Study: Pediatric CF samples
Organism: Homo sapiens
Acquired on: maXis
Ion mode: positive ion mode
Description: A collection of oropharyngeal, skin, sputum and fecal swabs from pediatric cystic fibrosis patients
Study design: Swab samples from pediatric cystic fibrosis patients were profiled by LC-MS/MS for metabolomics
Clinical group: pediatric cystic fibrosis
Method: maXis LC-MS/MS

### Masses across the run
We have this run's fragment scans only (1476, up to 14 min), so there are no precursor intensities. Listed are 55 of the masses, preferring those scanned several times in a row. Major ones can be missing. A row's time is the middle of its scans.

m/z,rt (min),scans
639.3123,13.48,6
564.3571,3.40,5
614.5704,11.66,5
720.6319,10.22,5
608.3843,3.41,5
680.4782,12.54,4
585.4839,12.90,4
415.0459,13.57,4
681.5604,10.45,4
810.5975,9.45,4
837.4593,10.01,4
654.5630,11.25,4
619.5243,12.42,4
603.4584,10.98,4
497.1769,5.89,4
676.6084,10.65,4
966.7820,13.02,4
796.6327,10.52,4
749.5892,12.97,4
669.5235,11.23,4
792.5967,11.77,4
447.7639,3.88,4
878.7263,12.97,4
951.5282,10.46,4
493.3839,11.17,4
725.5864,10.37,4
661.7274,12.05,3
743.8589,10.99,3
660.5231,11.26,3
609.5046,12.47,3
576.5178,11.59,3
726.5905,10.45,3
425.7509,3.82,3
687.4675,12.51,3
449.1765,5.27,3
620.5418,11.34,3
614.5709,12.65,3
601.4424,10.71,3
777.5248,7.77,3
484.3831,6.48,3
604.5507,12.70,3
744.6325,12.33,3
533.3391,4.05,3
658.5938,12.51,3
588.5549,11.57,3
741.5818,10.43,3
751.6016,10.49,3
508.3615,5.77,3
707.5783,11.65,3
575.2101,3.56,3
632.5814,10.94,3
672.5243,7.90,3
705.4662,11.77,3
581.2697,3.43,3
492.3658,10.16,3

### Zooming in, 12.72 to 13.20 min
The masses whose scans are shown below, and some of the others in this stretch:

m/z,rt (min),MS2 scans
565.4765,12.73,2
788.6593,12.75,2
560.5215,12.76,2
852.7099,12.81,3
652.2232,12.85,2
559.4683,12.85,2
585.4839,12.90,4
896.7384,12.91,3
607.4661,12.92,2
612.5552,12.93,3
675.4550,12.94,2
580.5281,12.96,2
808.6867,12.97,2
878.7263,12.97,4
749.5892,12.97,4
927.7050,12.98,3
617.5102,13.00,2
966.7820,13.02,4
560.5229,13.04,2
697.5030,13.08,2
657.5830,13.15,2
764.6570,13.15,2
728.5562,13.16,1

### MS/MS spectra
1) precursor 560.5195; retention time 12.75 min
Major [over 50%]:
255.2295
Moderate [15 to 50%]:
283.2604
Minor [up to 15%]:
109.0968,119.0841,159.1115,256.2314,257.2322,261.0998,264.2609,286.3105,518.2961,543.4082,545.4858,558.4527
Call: Tentative composition C33H70NO5+. A better scan would help confirm this.

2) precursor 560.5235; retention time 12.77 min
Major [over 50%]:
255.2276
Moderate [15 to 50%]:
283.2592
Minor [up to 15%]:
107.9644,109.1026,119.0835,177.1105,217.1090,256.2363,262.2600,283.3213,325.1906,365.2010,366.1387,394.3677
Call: Tentative composition C33H70NO5+. A better scan would help confirm this. Much of the strong signal is not assigned to this ion.

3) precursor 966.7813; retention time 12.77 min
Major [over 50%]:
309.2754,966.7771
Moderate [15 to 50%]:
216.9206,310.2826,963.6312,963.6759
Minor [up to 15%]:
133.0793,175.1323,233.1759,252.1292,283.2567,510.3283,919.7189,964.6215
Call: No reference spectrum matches. No formula scored well.

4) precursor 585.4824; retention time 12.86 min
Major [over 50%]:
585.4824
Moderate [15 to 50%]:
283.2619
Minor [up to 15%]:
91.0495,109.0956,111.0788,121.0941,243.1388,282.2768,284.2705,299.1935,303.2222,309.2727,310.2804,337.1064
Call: Tentative composition C36H66NaO4+. A better scan would help confirm this.

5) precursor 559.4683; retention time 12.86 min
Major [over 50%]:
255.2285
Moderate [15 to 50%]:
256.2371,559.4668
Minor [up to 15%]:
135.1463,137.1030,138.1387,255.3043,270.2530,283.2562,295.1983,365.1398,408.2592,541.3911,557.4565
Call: Tentative composition C34H64NaO4+. This ion alone may not settle the call. Much of the strong signal is not assigned to this ion.

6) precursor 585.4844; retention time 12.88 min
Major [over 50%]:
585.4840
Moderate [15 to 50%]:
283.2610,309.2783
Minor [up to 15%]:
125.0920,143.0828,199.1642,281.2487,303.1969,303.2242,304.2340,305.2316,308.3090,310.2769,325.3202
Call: Ion formula C36H66NaO4+; adduct and structure open. This ion alone may not settle the call.

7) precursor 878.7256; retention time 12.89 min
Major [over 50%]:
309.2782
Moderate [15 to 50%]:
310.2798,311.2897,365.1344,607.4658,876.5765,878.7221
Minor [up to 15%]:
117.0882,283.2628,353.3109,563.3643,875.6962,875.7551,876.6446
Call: Tentative composition C56H96NO6+. A better scan would help confirm this.

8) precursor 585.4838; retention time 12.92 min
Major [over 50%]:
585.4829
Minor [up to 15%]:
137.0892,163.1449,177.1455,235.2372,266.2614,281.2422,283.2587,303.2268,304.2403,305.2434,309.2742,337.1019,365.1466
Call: Tentative composition C36H66NaO4+.

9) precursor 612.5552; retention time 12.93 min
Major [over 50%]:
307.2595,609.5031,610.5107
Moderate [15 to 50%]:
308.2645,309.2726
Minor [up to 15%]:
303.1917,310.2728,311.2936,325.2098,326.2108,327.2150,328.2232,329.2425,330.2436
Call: Tentative composition C37H74NO5+. Much of the strong signal is not assigned to this ion.

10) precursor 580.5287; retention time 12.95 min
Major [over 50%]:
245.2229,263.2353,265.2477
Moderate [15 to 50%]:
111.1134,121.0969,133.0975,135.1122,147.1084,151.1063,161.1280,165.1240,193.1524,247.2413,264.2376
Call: Likely formula C36H66O4 ([M+NH4]+, ion C36H70NO4+). Much of the strong signal is not assigned to this ion.

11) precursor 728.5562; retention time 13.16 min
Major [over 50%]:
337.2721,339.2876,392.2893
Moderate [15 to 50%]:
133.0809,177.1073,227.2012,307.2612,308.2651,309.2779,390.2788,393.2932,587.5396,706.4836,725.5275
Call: Ion formula C41H79NO7P+; adduct and structure open.

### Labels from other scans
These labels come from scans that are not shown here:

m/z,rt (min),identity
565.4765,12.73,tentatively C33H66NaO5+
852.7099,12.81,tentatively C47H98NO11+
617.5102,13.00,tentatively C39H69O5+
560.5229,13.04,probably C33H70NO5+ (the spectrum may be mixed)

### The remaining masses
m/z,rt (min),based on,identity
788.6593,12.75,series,"probably an ethoxylated polymer, one of a series 44.026 Da apart in neutral mass"
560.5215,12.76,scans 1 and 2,tentatively C33H70NO5+
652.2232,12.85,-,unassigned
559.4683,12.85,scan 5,tentatively C34H64NaO4+ (the spectrum may be mixed)
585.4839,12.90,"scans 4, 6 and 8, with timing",probably [M+Na]+ of the molecule that gives 580.5281 (C36H66O4)
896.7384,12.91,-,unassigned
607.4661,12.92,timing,probably [M+2Na-H]+ of the molecule that gives 580.5281 (C36H66O4)
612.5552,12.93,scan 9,"tentatively C37H74NO5+ (the spectrum may be mixed), in a PEG-type series, so probably a contaminant"
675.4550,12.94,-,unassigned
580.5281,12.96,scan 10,probably C36H66O4 [M+NH4]+ (the spectrum may be mixed)
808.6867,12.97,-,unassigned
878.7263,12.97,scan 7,tentatively C56H96NO6+
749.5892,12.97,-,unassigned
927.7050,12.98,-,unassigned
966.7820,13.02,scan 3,unassigned
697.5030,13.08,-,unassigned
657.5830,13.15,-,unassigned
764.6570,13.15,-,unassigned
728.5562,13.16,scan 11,probably C41H79NO7P+

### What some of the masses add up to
- At 12.96 min, 3 masses probably come from one molecule, C36H66O4: 580.5281 [M+NH4]+, 585.4839 [M+Na]+ and 607.4661 [M+2Na-H]+.